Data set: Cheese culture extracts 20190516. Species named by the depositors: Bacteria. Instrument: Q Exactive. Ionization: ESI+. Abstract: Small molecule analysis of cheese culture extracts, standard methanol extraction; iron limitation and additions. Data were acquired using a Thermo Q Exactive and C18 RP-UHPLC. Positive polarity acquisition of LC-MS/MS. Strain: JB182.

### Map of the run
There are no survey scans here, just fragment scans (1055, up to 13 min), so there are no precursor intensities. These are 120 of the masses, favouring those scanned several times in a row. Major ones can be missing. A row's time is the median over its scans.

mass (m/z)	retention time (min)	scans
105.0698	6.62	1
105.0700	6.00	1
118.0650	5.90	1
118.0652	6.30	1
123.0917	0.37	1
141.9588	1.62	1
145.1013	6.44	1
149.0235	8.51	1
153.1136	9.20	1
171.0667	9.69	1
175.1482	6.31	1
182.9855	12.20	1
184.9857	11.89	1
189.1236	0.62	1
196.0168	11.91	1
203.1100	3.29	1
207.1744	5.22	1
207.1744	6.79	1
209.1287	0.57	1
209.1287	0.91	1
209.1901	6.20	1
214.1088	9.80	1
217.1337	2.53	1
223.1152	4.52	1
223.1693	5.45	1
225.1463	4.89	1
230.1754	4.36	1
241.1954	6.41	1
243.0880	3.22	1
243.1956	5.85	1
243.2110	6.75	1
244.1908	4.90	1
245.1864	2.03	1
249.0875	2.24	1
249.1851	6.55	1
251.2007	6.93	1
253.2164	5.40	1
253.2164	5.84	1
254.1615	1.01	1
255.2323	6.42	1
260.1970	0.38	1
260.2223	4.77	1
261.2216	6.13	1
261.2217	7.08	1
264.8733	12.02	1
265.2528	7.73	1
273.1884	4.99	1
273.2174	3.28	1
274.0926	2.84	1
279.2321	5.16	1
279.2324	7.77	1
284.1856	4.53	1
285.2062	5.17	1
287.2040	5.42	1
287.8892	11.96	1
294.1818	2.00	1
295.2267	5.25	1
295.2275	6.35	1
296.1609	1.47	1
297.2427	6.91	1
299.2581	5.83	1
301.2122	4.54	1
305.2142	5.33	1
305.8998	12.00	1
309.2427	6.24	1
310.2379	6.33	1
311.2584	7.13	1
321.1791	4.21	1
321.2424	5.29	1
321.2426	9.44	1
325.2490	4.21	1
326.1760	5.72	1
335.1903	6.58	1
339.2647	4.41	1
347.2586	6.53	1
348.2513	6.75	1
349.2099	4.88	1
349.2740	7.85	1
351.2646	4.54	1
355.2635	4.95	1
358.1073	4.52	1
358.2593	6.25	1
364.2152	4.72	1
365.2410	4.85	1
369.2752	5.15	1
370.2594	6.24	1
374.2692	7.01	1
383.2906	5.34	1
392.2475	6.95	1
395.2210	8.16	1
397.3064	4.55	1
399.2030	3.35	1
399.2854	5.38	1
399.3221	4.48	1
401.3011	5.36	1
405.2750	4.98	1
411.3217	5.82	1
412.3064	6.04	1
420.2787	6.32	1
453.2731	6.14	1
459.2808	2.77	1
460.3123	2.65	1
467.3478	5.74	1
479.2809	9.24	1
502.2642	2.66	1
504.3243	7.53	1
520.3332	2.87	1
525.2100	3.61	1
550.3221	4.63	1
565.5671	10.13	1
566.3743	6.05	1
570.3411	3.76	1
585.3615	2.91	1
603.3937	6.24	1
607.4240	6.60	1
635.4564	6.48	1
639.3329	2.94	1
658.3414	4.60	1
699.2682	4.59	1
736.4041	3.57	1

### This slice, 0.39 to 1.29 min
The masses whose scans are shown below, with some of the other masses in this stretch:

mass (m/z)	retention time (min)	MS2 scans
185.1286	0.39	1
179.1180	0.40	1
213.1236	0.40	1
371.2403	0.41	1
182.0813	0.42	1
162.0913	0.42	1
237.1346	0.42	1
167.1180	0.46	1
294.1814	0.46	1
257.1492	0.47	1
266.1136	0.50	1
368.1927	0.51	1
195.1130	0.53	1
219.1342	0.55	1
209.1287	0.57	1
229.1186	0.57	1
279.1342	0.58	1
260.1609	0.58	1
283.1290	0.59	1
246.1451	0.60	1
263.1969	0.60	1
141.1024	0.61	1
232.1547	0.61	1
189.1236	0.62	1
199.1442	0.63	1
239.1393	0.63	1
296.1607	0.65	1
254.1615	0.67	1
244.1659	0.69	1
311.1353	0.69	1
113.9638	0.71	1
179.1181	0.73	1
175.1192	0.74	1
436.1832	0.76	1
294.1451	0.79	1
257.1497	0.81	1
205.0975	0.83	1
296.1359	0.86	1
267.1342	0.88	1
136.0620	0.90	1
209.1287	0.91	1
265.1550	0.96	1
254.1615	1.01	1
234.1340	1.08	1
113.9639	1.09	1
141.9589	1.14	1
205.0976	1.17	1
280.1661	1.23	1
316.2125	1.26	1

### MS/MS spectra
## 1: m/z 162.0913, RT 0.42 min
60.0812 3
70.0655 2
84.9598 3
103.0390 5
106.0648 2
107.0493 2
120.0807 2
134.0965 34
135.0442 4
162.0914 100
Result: Ion C10H12NO+, likely [M+H]+ of C10H11NO; structure open.
Peak formulas, by exact mass: m/z 162.0914 C10H12NO+ (precursor); m/z 134.0965 C9H12N+ loss of CO; m/z 120.0807 C8H10N+ loss of C2H2O; m/z 107.0493 C7H7O+ loss of C3H5N; m/z 106.0648 C7H8N+ loss of C3H4O; m/z 70.0655 C4H8N+ loss of C6H4O
Structure candidates for C10H11NO [M+H]+, most likely first: 4-methyl-4,5-dihydro-1H-indole-2-carbaldehyde, CC1CC=Cc2[nH]c(C=O)cc21 (10%); 1,3,6,7-tetrahydro-3-benzazepin-2-one, O=C1CC2=C(C=CN1)CCC=C2 (10%); 1,4-bis(ethenyl)-3H-azepin-2-one, C=CC1=CC=CN(C=C)C(=O)C1 (3%); something else (77%)

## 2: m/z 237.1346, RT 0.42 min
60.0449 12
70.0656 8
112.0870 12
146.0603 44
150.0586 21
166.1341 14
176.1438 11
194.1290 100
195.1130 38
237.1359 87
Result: Tentative composition C11H17N4O2+.
Peak formulas, by exact mass: m/z 237.1359 C11H17N4O2+ (precursor); m/z 195.1130 C10H15N2O2+ loss of CH2N2; m/z 194.1290 C10H16N3O+ loss of HNCO; m/z 166.1341 C9H16N3+ loss of C2HNO2; m/z 146.0603 C9H8NO+ loss of C2H9N3O; m/z 112.0870 C5H10N3+ loss of C6H7NO2; m/z 70.0656 C4H8N+ loss of C7H9N3O2; m/z 60.0449 C2H6NO+ loss of C9H11N3O

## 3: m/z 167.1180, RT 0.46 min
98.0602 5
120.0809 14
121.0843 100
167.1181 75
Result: Tentative composition C9H15N2O+. Some main peaks are unassigned, so the spectrum may be mixed.

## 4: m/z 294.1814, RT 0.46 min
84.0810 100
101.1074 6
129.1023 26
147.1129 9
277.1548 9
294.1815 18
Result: Tentatively Lysylphenylalanine, NCCCCC(N)C(=O)NC(Cc1ccccc1)C(=O)O or a related isomer (C15H23N3O3, [M+H]+).
Peak formulas, by exact mass: m/z 294.1815 C15H24N3O3+ (precursor); m/z 277.1548 C15H21N2O3+ loss of NH3; m/z 147.1129 C6H15N2O2+ loss of C9H9NO; m/z 129.1023 C6H13N2O+ loss of C9H11NO2; m/z 101.1074 C5H13N2+ loss of C10H11NO3; m/z 84.0810 C5H10N+
Structure candidates for C15H23N3O3 [M+H]+, most likely first: Lysylphenylalanine, NCCCCC(N)C(=O)NC(Cc1ccccc1)C(=O)O (44%); phenylalanyllysine, NCCCCC(NC(=O)C(N)Cc1ccccc1)C(=O)O (6%); something else (50%)

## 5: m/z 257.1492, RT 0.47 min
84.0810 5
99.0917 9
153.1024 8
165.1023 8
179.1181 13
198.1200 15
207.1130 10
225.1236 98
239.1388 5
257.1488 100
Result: Composition C12H21N2O4+; not identified further.
Peak formulas, by exact mass: m/z 257.1488 C12H21N2O4+ (precursor); m/z 239.1388 C12H19N2O3+ loss of H2O; m/z 225.1236 C11H17N2O3+ loss of CH4O; m/z 207.1130 C11H15N2O2+; m/z 179.1181 C10H15N2O+ loss of C2H6O3; m/z 165.1023 C9H13N2O+ loss of C3H8O3; m/z 153.1024 C8H13N2O+ loss of C4H8O3; m/z 99.0917 C5H11N2+ loss of C7H10O4; m/z 84.0810 C5H10N+ loss of C7H11NO4

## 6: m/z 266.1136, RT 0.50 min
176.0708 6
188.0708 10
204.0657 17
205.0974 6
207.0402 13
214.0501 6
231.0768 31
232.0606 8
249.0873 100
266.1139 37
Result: Composition C12H16N3O4+; not identified further.
Peak formulas, by exact mass: m/z 266.1139 C12H16N3O4+ (precursor); m/z 249.0873 C12H13N2O4+ loss of NH3; m/z 231.0768 C12H11N2O3+ loss of H2O + NH3; m/z 207.0402 C9H7N2O4+ loss of C3H9N; m/z 205.0974 C11H13N2O2+ loss of CH3NO2; m/z 204.0657 C11H10NO3+ loss of CH6N2O; m/z 188.0708 C11H10NO2+ loss of CH6N2O2; m/z 176.0708 C10H10NO2+ loss of C2H6N2O2

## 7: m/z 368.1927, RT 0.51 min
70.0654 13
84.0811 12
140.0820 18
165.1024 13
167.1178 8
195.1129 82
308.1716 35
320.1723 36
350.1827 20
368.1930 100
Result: Tentative composition C16H26N5O5+.
Peak formulas, by exact mass: m/z 368.1930 C16H26N5O5+ (precursor); m/z 350.1827 C16H24N5O4+ loss of H2O; m/z 320.1723 C15H22N5O3+ loss of CH4O2; m/z 308.1716 C14H22N5O3+ loss of C2H4O2; m/z 195.1129 C10H15N2O2+ loss of C6H11N3O3; m/z 167.1178 C9H15N2O+; m/z 165.1024 C9H13N2O+; m/z 140.0820 C6H10N3O+; m/z 84.0811 C5H10N+; m/z 70.0654 C4H8N+

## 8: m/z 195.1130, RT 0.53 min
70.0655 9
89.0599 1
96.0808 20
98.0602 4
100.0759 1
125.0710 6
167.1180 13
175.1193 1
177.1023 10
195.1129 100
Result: Composition C10H15N2O2+; not identified further.
Peak formulas, by exact mass: m/z 195.1129 C10H15N2O2+ (precursor); m/z 177.1023 C10H13N2O+ loss of H2O; m/z 167.1180 C9H15N2O+ loss of CO; m/z 125.0710 C6H9N2O+ loss of C4H6O; m/z 100.0759 C5H10NO+ loss of C5H5NO; m/z 98.0602 C5H8NO+ loss of C5H7NO; m/z 96.0808 C6H10N+ loss of C4H5NO2; m/z 70.0655 C4H8N+ loss of C6H7NO2

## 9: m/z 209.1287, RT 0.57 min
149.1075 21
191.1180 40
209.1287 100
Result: Composition C11H17N2O2+; not identified further.
Peak formulas, by exact mass: m/z 209.1287 C11H17N2O2+ (precursor); m/z 191.1180 C11H15N2O+ loss of H2O; m/z 149.1075 C9H13N2+ loss of C2H4O2

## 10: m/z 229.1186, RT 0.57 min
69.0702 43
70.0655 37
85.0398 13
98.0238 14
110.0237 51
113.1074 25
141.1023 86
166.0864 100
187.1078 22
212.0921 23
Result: Composition C10H17N2O4+; not identified further.
Peak formulas, by exact mass: m/z 212.0921 C10H14NO4+ loss of NH3; m/z 187.1078 C8H15N2O3+ loss of C2H2O; m/z 166.0864 C9H12NO2+ loss of CH5NO2; m/z 141.1023 C7H13N2O+ loss of C3H4O3; m/z 113.1074 C6H13N2+ loss of C4H4O4; m/z 110.0237 C5H4NO2+ loss of C5H13NO2; m/z 98.0238 C4H4NO2+ loss of C6H13NO2; m/z 85.0398 C3H5N2O+ loss of C7H12O3; m/z 70.0655 C4H8N+ loss of C6H9NO4; m/z 69.0702 C5H9+ loss of C5H8N2O4

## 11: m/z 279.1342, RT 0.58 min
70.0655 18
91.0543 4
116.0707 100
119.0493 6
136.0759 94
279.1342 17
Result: Level 2: tyrosyl-proline | C14H18N2O4 | [M+H]+ | NC(Cc1ccc(O)cc1)C(=O)N1CCCC1C(=O)O.
Peak formulas, by exact mass: m/z 279.1342 C14H19N2O4+ (precursor); m/z 136.0759 C8H10NO+ tyrosine immonium; m/z 119.0493 C8H7O+ loss of C6H12N2O3; m/z 116.0707 C5H10NO2+ from *N1CCCC1C(=O)O; m/z 91.0543 C7H7+ benzyl/tropylium; m/z 70.0655 C4H8N+ pyrrolinium (proline/pyrrolidine immonium)

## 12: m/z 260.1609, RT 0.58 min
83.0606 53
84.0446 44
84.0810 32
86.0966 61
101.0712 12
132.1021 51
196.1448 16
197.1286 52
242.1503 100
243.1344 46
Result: Ion C11H22N3O4+, likely [M+H]+ of C11H21N3O4; structure open.
Peak formulas, by exact mass: m/z 243.1344 C11H19N2O4+ loss of NH3; m/z 242.1503 C11H20N3O3+ loss of H2O; m/z 197.1286 C10H17N2O2+ loss of CH5NO2; m/z 196.1448 C10H18N3O+ loss of CH2O2 + H2O; m/z 132.1021 C6H14NO2+ loss of C5H8N2O2; m/z 101.0712 C4H9N2O+ loss of C7H13NO3; m/z 86.0966 C5H12N+ loss of C6H10N2O4; m/z 84.0810 C5H10N+ loss of C6H12N2O4; m/z 84.0446 C4H6NO+ loss of C7H16N2O3; m/z 83.0606 C4H7N2+ loss of C7H15NO4
Structure candidates for C11H21N3O4 [M+H]+, most likely first: Gln-Ile, CCC(C)C(NC(=O)C(N)CCC(N)=O)C(=O)O (10%); Gln-Leu, CC(C)CC(NC(=O)C(N)CCC(N)=O)C(=O)O (6%); something else (84%)

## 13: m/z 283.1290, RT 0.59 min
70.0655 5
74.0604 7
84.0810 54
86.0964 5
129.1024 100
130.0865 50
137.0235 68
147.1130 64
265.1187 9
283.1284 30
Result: Ion C13H19N2O5+, likely [M+H]+ of C13H18N2O5; structure open.
Peak formulas, by exact mass: m/z 283.1284 C13H19N2O5+ (precursor); m/z 265.1187 C13H17N2O4+ loss of H2O; m/z 147.1130 C6H15N2O2+ loss of C7H4O3; m/z 137.0235 C7H5O3+ loss of C6H14N2O2; m/z 130.0865 C6H12NO2+ loss of C7H7NO3; m/z 129.1024 C6H13N2O+ loss of C7H6O4; m/z 86.0964 C5H12N+ loss of C8H7NO5; m/z 84.0810 C5H10N+ loss of C8H9NO5; m/z 74.0604 C3H8NO+; m/z 70.0655 C4H8N+
Structure candidates for C13H18N2O5 [M+H]+, most likely first: 6-amino-2-[(2,3-dihydroxybenzoyl)amino]hexanoic acid, NCCCCC(NC(=O)c1cccc(O)c1O)C(=O)O (31%); 2-amino-6-[(2,3-dihydroxybenzoyl)amino]hexanoic acid, NC(CCCCNC(=O)c1cccc(O)c1O)C(=O)O (3%); NCCCCC(NC(=O)c1ccc(O)cc1O)C(=O)O (in silico) (3%); something else (63%)

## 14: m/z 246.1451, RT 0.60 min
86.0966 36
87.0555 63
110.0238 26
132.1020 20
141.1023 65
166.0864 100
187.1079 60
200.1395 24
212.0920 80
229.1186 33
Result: Ion C10H20N3O4+, likely [M+H]+ of C10H19N3O4; structure open.
Peak formulas, by exact mass: m/z 229.1186 C10H17N2O4+ loss of NH3; m/z 200.1395 C9H18N3O2+ loss of CH2O2; m/z 187.1079 C8H15N2O3+ loss of C2H5NO; m/z 166.0864 C9H12NO2+; m/z 141.1023 C7H13N2O+ loss of C3H7NO3; m/z 132.1020 C6H14NO2+ loss of C4H6N2O2; m/z 110.0238 C5H4NO2+; m/z 87.0555 C3H7N2O+ loss of C7H13NO3; m/z 86.0966 C5H12N+ loss of C5H8N2O4
Structure candidates for C10H19N3O4 [M+H]+, most likely first: Asparaginyl-Isoleucine, CCC(C)C(NC(=O)C(N)CC(N)=O)C(=O)O (18%); Asn-Leu, CC(C)CC(NC(=O)C(N)CC(N)=O)C(=O)O (4%); something else (78%)

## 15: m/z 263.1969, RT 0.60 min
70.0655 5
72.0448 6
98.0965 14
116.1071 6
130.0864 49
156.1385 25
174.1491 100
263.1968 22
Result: Ion C12H27N2O4+, likely [M+H]+ of C12H26N2O4; structure open.
Peak formulas, by exact mass: m/z 263.1968 C12H27N2O4+ (precursor); m/z 174.1491 C9H20NO2+ loss of C3H7NO2; m/z 156.1385 C9H18NO+ loss of C3H9NO3; m/z 130.0864 C6H12NO2+ loss of C6H15NO2; m/z 116.1071 C6H14NO+ loss of C6H13NO3; m/z 98.0965 C6H12N+ loss of C6H15NO4; m/z 72.0448 C3H6NO+ loss of C9H21NO3; m/z 70.0655 C4H8N+ loss of C8H19NO4

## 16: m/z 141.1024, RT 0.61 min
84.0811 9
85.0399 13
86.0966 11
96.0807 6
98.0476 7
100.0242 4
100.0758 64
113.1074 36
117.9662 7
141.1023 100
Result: Composition C7H13N2O+; not identified further. May be an in-source fragment.
Peak formulas, by exact mass: m/z 141.1023 C7H13N2O+ (precursor); m/z 113.1074 C6H13N2+ loss of CO; m/z 100.0758 C5H10NO+ loss of C2H3N; m/z 96.0807 C6H10N+ loss of CH3NO; m/z 86.0966 C5H12N+ loss of C2HNO; m/z 85.0399 C3H5N2O+ loss of C4H8; m/z 84.0811 C5H10N+ loss of C2H3NO

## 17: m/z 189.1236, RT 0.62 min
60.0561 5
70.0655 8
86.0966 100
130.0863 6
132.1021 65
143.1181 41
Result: Level 3: related to the [M+H]+ ion of Gly-Val, CC(C)C(NC(=O)CN)C(=O)O, with +CH2 (+14.0157 Da). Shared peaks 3, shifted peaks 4. So [M+H]+ of C8H16N2O3. Probably one more CH2 (methylated form or homolog); the site is not known.
Peak formulas, by exact mass: m/z 143.1181 C7H15N2O+ loss of CH2O2; m/z 132.1021 C6H14NO2+ loss of C2H3NO; m/z 130.0863 C6H12NO2+ loss of C2H5NO; m/z 86.0966 C5H12N+ loss of C3H5NO3; m/z 70.0655 C4H8N+ loss of C4H9NO3

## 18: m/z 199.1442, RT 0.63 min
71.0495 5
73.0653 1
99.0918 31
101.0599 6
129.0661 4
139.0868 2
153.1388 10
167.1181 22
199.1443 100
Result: Composition C10H19N2O2+; not identified further.
Peak formulas, by exact mass: m/z 199.1443 C10H19N2O2+ (precursor); m/z 167.1181 C9H15N2O+ loss of CH4O; m/z 153.1388 C9H17N2+ loss of CH2O2; m/z 139.0868 C7H11N2O+ loss of C3H8O; m/z 129.0661 C5H9N2O2+ loss of C5H10; m/z 101.0599 C5H9O2+ loss of C5H10N2; m/z 99.0918 C5H11N2+ loss of C5H8O2; m/z 73.0653 C4H9O+ loss of C6H10N2O; m/z 71.0495 C4H7O+ loss of C6H12N2O

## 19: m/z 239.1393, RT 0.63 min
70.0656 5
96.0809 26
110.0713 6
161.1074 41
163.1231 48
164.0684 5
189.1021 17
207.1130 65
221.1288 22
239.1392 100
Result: Ion C12H19N2O3+, likely [M+H]+ of C12H18N2O3; structure open.
Peak formulas, by exact mass: m/z 239.1392 C12H19N2O3+ (precursor); m/z 221.1288 C12H17N2O2+ loss of H2O; m/z 207.1130 C11H15N2O2+ loss of CH4O; m/z 189.1021 C11H13N2O+; m/z 163.1231 C10H15N2+ loss of C2H4O3; m/z 161.1074 C10H13N2+ loss of C2H6O3; m/z 96.0809 C6H10N+ loss of C6H9NO3; m/z 70.0656 C4H8N+ loss of C8H11NO3

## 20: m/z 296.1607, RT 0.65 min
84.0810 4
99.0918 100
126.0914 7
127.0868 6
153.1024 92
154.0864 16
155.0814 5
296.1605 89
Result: Appears at about the same time as scan 11, and the two masses fit one molecule, C14H18N2O4, as [M+H]+ there and [M+NH4]+ here. The ion is then C14H22N3O4+.
Peak formulas, by exact mass: m/z 296.1605 C14H22N3O4+ (precursor); m/z 155.0814 C7H11N2O2+ loss of C7H11NO2; m/z 154.0864 C8H12NO2+ loss of C6H10N2O2; m/z 153.1024 C8H13N2O+ loss of C6H9NO3; m/z 127.0868 C6H11N2O+ loss of C8H11NO3; m/z 126.0914 C7H12NO+ loss of C7H10N2O3; m/z 99.0918 C5H11N2+ loss of C9H11NO4; m/z 84.0810 C5H10N+

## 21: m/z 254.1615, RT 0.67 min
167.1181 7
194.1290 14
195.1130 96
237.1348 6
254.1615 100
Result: Tentatively Verpacamide A, NC(N)=NCCCC1NC(=O)C2CCCN2C1=O or a related isomer (C11H19N5O2, [M+H]+).
Peak formulas, by exact mass: m/z 254.1615 C11H20N5O2+ (precursor); m/z 237.1348 C11H17N4O2+ loss of NH3; m/z 195.1130 C10H15N2O2+ loss of CH5N3; m/z 194.1290 C10H16N3O+ loss of CH4N2O; m/z 167.1181 C9H15N2O+ loss of C2H5N3O

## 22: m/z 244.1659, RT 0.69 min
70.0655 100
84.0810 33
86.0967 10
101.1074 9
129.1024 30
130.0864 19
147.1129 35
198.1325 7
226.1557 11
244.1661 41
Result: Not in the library, but it fragments like isoleucyl-lysine (CCC(C)C(N)C(=O)NC(CCCCN)C(=O)O) offset by -16.0313 = -CH4. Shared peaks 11, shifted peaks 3. That gives C11H21N3O3 ([M+H]+). The formula is firmer than the structure.
Peak formulas, by exact mass: m/z 244.1661 C11H22N3O3+ (precursor); m/z 226.1557 C11H20N3O2+ loss of H2O; m/z 147.1129 C6H15N2O2+ loss of C5H7NO; m/z 130.0864 C6H12NO2+ loss of C5H10N2O; m/z 129.1024 C6H13N2O+ loss of C5H9NO2; m/z 101.1074 C5H13N2+ loss of C6H9NO3; m/z 86.0967 C5H12N+ loss of C6H10N2O3; m/z 84.0810 C5H10N+ loss of C6H12N2O3; m/z 70.0655 C4H8N+ loss of C7H14N2O3

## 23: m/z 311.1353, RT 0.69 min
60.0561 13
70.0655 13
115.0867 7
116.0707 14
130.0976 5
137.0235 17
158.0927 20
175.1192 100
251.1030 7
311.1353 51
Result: Ion C13H19N4O5+, likely [M+H]+ of C13H18N4O5; structure open.
Peak formulas, by exact mass: m/z 311.1353 C13H19N4O5+ (precursor); m/z 251.1030 C12H15N2O4+ loss of CH4N2O; m/z 175.1192 C6H15N4O2+ loss of C7H4O3; m/z 158.0927 C6H12N3O2+ loss of C7H7NO3; m/z 137.0235 C7H5O3+ loss of C6H14N4O2; m/z 130.0976 C5H12N3O+ loss of C8H7NO4; m/z 116.0707 C5H10NO2+ loss of C8H9N3O3; m/z 115.0867 C5H11N2O+ loss of C8H8N2O4; m/z 70.0655 C4H8N+

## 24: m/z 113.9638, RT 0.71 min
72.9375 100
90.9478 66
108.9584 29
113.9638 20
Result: Reads as iron adduct ion (FeC2H4NO+).

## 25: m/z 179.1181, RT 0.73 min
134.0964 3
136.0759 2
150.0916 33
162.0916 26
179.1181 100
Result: Composition C10H15N2O+; not identified further.
Peak formulas, by exact mass: m/z 179.1181 C10H15N2O+ (precursor); m/z 162.0916 C10H12NO+ loss of NH3; m/z 150.0916 C9H12NO+ loss of CH3N; m/z 136.0759 C8H10NO+ loss of C2H5N; m/z 134.0964 C9H12N+ loss of CH3NO

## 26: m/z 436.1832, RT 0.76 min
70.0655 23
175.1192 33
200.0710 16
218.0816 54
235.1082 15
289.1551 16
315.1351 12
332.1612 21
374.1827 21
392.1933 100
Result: Ion C19H26N5O7+, likely [M+H]+ of C19H25N5O7; structure open.
Peak formulas, by exact mass: m/z 392.1933 C18H26N5O5+ loss of CO2; m/z 374.1827 C18H24N5O4+ loss of CH2O3; m/z 332.1612 C17H22N3O4+ loss of C2H4N2O3; m/z 315.1351 C17H19N2O4+ loss of C2H7N3O3; m/z 289.1551 C16H21N2O3+ loss of C3H5N3O4; m/z 235.1082 C12H15N2O3+; m/z 218.0816 C12H12NO3+; m/z 200.0710 C12H10NO2+; m/z 175.1192 C6H15N4O2+; m/z 70.0655 C4H8N+

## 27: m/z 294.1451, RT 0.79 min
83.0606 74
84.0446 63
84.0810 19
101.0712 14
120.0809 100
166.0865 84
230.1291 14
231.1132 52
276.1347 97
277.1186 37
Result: Tentatively Gln-Phe, NC(=O)CCC(N)C(=O)NC(Cc1ccccc1)C(=O)O or a related isomer (C14H19N3O4, [M+H]+).
Peak formulas, by exact mass: m/z 277.1186 C14H17N2O4+ loss of NH3; m/z 276.1347 C14H18N3O3+ loss of H2O; m/z 231.1132 C13H15N2O2+ loss of CH5NO2; m/z 230.1291 C13H16N3O+ loss of CH2O2 + H2O; m/z 166.0865 C9H12NO2+ loss of C5H8N2O2; m/z 120.0809 C8H10N+ loss of C6H10N2O4; m/z 101.0712 C4H9N2O+ loss of C10H11NO3; m/z 84.0810 C5H10N+; m/z 84.0446 C4H6NO+; m/z 83.0606 C4H7N2+

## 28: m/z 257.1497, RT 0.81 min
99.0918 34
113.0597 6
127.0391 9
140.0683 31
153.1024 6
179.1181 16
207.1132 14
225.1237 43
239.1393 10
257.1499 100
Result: Composition C12H21N2O4+; not identified further.
Peak formulas, by exact mass: m/z 257.1499 C12H21N2O4+ (precursor); m/z 239.1393 C12H19N2O3+ loss of H2O; m/z 225.1237 C11H17N2O3+ loss of CH4O; m/z 207.1132 C11H15N2O2+; m/z 179.1181 C10H15N2O+ loss of C2H6O3; m/z 153.1024 C8H13N2O+ loss of C4H8O3; m/z 127.0391 C6H7O3+ loss of C6H14N2O; m/z 113.0597 C6H9O2+ loss of C6H12N2O2; m/z 99.0918 C5H11N2+ loss of C7H10O4

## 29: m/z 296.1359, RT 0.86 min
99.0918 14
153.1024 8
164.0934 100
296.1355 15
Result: Ion C12H18N5O4+, likely [M+H]+ of C12H17N5O4; structure open. Likely class: Purine nucleosides.
Peak formulas, by exact mass: m/z 296.1355 C12H18N5O4+ (precursor); m/z 164.0934 C7H10N5+ loss of C5H8O4; m/z 153.1024 C8H13N2O+ loss of C4H5N3O3; m/z 99.0918 C5H11N2+ loss of C7H7N3O4
Structure candidates for C12H17N5O4 [M+H]+, most likely first: N6,N6-Dimethyladenosine, CN(C)c1ncnc2c1ncn2C1OC(CO)C(O)C1O (44%); n6-ethyladenosine, CCNc1ncnc2c1ncn2C1OC(CO)C(O)C1O (7%); CNc1nc(C)nc2c1ncn2C1OC(CO)C(O)C1O (4%); something else (45%)

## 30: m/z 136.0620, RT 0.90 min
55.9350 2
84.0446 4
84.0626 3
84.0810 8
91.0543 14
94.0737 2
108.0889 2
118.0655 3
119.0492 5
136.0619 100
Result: Composition C5H6N5+; not identified further. This scan alone may not settle the call.

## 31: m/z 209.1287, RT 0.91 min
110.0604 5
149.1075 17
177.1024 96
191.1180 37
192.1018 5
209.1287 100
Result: Composition C11H17N2O2+; not identified further.
Peak formulas, by exact mass: m/z 209.1287 C11H17N2O2+ (precursor); m/z 192.1018 C11H14NO2+ loss of NH3; m/z 191.1180 C11H15N2O+ loss of H2O; m/z 177.1024 C10H13N2O+ loss of CH4O; m/z 149.1075 C9H13N2+ loss of C2H4O2; m/z 110.0604 C6H8NO+ loss of C5H9NO

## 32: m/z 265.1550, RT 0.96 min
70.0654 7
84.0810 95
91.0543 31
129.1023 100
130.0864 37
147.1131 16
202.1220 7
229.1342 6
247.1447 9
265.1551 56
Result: Ion C14H21N2O3+, likely [M+H]+ of C14H20N2O3; structure open.
Peak formulas, by exact mass: m/z 265.1551 C14H21N2O3+ (precursor); m/z 247.1447 C14H19N2O2+ loss of H2O; m/z 229.1342 C14H17N2O+ loss of 2 H2O; m/z 202.1220 C13H16NO+ loss of CH5NO2; m/z 147.1131 C6H15N2O2+ loss of C8H6O; m/z 130.0864 C6H12NO2+ loss of C8H9NO; m/z 129.1023 C6H13N2O+ loss of C8H8O2; m/z 91.0543 C7H7+ loss of C7H14N2O3; m/z 84.0810 C5H10N+ loss of C9H11NO3; m/z 70.0654 C4H8N+ loss of C10H13NO3
Structure candidates for C14H20N2O3 [M+H]+, most likely first: 6-amino-2-[(2-phenylacetyl)amino]hexanoic acid, NCCCCC(NC(=O)Cc1ccccc1)C(=O)O (in silico) (12%); something else (88%)

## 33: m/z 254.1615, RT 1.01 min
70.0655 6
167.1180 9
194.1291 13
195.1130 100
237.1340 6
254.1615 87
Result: Tentatively Verpacamide A, NC(N)=NCCCC1NC(=O)C2CCCN2C1=O or a related isomer (C11H19N5O2, [M+H]+).
Peak formulas, by exact mass: m/z 254.1615 C11H20N5O2+ (precursor); m/z 237.1340 C11H17N4O2+ loss of NH3; m/z 195.1130 C10H15N2O2+ loss of CH5N3; m/z 194.1291 C10H16N3O+ loss of CH4N2O; m/z 167.1180 C9H15N2O+ loss of C2H5N3O; m/z 70.0655 C4H8N+ loss of C7H12N4O2

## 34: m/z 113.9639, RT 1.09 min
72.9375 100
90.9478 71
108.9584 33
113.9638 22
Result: Reads as iron adduct ion (FeC2H4NO+).

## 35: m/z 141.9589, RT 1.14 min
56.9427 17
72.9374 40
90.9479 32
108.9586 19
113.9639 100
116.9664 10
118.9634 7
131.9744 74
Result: Reads as inorganic or metal-containing ion.

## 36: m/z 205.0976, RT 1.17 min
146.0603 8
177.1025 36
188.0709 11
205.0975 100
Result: Composition C11H13N2O2+; not identified further.
Peak formulas, by exact mass: m/z 205.0975 C11H13N2O2+ (precursor); m/z 188.0709 C11H10NO2+ loss of NH3; m/z 177.1025 C10H13N2O+ loss of CO; m/z 146.0603 C9H8NO+ loss of C2H5NO

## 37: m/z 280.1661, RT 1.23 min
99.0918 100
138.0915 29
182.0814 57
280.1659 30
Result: Ranked ion formulas (unconfirmed): C14H22N3O3+ 0.90. Top candidate: [M+H]+ of C14H21N3O3. Assuming C14H22N3O3+: fragment formulas: 182.0814 C9H12NO3+, 138.0915 C8H12NO+, 99.0918 C5H11N2+. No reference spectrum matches.

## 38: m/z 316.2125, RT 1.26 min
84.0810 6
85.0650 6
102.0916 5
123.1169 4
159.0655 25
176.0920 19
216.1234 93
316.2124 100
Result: [M+H]+ of C16H29NO5; best candidate, uncertain: COC(=O)CCC(=O)OCCN1C(C)(C)CC(O)CC1(C)C.
Peak formulas, by exact mass: m/z 316.2124 C16H30NO5+ (precursor); m/z 216.1234 C10H18NO4+ loss of C6H12O; m/z 176.0920 C7H14NO4+ loss of C9H16O; m/z 159.0655 C7H11O4+ loss of C9H19NO; m/z 123.1169 C9H15+ loss of C7H15NO5; m/z 102.0916 C5H12NO+; m/z 85.0650 C5H9O+; m/z 84.0810 C5H10N+
Structure candidates for C16H29NO5 [M+H]+, most likely first: COC(=O)CCC(=O)OCCN1C(C)(C)CC(O)CC1(C)C (65%); C=C(CC(=O)OC)OOCCN1C(C)(C)CC(O)CC1(C)C (6%); COC(=O)CCC(=O)OCCN1C(C)(C)CCC(O)C1(C)C (3%); something else (26%)

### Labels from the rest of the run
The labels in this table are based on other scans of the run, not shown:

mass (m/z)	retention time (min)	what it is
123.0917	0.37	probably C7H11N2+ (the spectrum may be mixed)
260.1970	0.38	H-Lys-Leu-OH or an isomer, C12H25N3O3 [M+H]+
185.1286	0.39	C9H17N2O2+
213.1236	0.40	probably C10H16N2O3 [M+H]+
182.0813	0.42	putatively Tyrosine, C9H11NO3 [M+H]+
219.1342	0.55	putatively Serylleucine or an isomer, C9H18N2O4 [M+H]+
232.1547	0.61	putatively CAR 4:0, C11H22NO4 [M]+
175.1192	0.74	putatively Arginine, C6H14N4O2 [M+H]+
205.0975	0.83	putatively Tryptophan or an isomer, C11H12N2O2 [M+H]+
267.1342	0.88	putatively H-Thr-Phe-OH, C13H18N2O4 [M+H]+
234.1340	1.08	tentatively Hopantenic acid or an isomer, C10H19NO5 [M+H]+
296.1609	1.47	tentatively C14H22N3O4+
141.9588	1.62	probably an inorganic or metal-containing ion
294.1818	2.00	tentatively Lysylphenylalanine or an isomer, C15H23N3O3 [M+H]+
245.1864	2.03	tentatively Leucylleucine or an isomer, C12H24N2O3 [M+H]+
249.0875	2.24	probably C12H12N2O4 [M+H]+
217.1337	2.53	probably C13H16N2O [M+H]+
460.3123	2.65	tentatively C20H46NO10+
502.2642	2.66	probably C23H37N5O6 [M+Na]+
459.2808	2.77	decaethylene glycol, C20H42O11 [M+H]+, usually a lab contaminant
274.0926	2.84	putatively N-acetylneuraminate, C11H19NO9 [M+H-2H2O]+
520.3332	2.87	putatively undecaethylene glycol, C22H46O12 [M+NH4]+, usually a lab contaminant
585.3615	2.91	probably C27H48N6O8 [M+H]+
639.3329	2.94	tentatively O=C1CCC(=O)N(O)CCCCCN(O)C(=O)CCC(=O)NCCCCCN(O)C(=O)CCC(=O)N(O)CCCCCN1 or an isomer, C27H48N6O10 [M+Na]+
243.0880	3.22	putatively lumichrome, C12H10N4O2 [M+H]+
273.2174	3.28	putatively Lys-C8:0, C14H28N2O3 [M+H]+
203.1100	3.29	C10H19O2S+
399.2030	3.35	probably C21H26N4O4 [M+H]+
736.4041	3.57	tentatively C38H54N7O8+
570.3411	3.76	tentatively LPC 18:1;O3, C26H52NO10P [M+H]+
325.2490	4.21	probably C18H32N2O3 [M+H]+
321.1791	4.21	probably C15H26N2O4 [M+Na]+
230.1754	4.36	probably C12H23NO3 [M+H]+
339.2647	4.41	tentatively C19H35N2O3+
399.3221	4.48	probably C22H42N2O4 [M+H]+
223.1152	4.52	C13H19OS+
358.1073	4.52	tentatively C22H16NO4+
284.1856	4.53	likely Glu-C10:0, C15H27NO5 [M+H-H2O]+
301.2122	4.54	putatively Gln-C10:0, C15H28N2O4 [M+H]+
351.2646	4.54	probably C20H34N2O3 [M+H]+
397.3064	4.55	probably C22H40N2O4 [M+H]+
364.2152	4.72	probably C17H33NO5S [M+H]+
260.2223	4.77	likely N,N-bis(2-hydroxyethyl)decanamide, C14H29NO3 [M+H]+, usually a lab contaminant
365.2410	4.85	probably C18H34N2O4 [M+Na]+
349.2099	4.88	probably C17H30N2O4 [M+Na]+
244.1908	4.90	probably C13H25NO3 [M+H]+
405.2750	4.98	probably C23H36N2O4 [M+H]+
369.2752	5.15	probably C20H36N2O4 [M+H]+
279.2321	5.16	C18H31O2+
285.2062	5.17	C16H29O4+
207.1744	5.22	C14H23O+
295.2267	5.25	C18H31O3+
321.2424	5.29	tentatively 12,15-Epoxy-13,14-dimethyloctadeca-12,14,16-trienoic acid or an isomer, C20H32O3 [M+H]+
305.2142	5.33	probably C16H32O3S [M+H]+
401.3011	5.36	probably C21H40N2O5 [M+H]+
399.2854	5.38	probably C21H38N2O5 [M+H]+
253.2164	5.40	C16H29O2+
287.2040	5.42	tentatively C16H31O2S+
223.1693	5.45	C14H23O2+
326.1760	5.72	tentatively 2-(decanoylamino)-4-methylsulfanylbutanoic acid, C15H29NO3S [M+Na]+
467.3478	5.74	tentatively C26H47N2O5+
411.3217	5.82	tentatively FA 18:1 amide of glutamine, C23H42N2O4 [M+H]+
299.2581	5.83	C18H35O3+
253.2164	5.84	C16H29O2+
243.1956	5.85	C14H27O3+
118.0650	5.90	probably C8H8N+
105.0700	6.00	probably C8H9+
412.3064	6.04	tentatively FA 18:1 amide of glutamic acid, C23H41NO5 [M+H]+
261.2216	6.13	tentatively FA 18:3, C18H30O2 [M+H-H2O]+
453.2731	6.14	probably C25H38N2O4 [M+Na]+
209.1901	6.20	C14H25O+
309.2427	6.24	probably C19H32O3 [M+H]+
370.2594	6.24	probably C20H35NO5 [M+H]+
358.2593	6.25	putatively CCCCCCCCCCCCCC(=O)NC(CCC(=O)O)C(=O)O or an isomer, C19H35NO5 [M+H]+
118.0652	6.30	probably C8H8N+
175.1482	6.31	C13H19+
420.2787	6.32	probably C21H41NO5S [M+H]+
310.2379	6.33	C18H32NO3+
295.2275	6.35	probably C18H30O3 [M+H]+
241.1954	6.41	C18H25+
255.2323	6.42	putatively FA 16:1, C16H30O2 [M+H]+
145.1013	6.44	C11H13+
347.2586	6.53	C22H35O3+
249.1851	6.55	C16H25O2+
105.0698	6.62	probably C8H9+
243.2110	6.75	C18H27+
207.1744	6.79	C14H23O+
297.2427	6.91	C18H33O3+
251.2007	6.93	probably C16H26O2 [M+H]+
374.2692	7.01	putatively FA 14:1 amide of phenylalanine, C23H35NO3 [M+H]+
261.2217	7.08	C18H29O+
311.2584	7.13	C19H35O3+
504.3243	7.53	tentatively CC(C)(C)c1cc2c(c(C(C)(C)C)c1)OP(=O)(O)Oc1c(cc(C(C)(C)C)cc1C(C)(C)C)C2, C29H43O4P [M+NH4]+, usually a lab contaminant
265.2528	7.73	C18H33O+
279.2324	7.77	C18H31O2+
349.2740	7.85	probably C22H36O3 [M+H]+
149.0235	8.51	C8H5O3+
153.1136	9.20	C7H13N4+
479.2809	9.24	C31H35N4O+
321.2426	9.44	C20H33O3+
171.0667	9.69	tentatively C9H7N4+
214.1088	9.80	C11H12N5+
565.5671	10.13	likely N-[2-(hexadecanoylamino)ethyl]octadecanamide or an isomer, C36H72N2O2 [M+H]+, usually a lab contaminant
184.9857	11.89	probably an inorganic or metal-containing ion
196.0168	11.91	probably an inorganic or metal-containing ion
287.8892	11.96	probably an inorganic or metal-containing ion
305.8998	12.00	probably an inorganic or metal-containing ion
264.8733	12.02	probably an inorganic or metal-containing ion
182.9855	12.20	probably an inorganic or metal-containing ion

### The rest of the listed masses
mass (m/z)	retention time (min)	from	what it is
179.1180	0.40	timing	probably [M+NH4]+ of the molecule that gives 162.0913 (C10H11NO)
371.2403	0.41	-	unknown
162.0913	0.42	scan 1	probably C10H11NO [M+H]+
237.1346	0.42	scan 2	tentatively C11H17N4O2+
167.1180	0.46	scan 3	tentatively C9H15N2O+ (the spectrum may be mixed)
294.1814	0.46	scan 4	tentatively Lysylphenylalanine or an isomer, C15H23N3O3 [M+H]+
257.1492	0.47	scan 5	C12H21N2O4+
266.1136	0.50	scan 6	C12H16N3O4+
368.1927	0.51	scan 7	tentatively C16H26N5O5+
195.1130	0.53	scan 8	C10H15N2O2+
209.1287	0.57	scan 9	C11H17N2O2+
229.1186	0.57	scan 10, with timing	probably [M+H-NH3]+ of the molecule that gives 246.1451 (C10H19N3O4)
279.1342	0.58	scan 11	putatively tyrosyl-proline, C14H18N2O4 [M+H]+
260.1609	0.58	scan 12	probably C11H21N3O4 [M+H]+
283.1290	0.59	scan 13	probably C13H18N2O5 [M+H]+
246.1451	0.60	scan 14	probably C10H19N3O4 [M+H]+
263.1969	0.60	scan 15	probably C12H26N2O4 [M+H]+
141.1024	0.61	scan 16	C7H13N2O+
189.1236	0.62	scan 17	probably C8H16N2O3 [M+H]+
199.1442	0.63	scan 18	C10H19N2O2+
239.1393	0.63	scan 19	probably C12H18N2O3 [M+H]+
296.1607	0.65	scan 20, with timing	probably [M+NH4]+ of the molecule that gives 279.1342 (putatively tyrosyl-proline)
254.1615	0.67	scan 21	tentatively Verpacamide A or an isomer, C11H19N5O2 [M+H]+
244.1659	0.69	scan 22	probably C11H21N3O3 [M+H]+
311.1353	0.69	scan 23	probably C13H18N4O5 [M+H]+
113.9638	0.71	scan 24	probably an iron adduct ion
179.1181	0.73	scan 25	C10H15N2O+
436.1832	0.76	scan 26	probably C19H25N5O7 [M+H]+
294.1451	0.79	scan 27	tentatively Gln-Phe or an isomer, C14H19N3O4 [M+H]+
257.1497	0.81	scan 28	C12H21N2O4+
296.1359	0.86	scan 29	probably C12H17N5O4 [M+H]+
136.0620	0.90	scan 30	probably C5H6N5+
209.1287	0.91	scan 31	C11H17N2O2+
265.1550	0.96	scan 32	probably C14H20N2O3 [M+H]+
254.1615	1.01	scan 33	tentatively Verpacamide A or an isomer, C11H19N5O2 [M+H]+
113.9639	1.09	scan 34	probably an iron adduct ion
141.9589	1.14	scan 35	probably an inorganic or metal-containing ion
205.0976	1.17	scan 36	C11H13N2O2+
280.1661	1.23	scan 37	unknown
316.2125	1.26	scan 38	tentatively COC(=O)CCC(=O)OCCN1C(C)(C)CC(O)CC1(C)C, C16H29NO5 [M+H]+, usually a lab contaminant
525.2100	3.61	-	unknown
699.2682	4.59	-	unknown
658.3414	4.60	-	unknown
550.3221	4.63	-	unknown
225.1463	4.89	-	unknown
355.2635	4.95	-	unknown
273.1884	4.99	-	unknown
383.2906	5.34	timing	probably [M+H-H2O]+ of the molecule that gives 401.3011 (C21H40N2O5)
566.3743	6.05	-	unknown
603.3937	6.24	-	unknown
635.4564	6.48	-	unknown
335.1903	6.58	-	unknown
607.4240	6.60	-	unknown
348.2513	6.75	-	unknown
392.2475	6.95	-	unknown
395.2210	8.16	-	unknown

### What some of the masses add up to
- At 0.42 min, 2 masses probably come from one molecule, C10H11NO: 162.0913 [M+H]+ and 179.1180 [M+NH4]+.
- At 0.58 min, 2 masses probably come from one molecule, putatively tyrosyl-proline (C14H18N2O4): 279.1342 [M+H]+ and 296.1607 [M+NH4]+.
- At 0.60 min, 2 masses probably come from one molecule, C10H19N3O4: 246.1451 [M+H]+ and 229.1186 [M+H-NH3]+.
- At 5.36 min, 2 masses probably come from one molecule, C21H40N2O5: 401.3011 [M+H]+ and 383.2906 [M+H-H2O]+.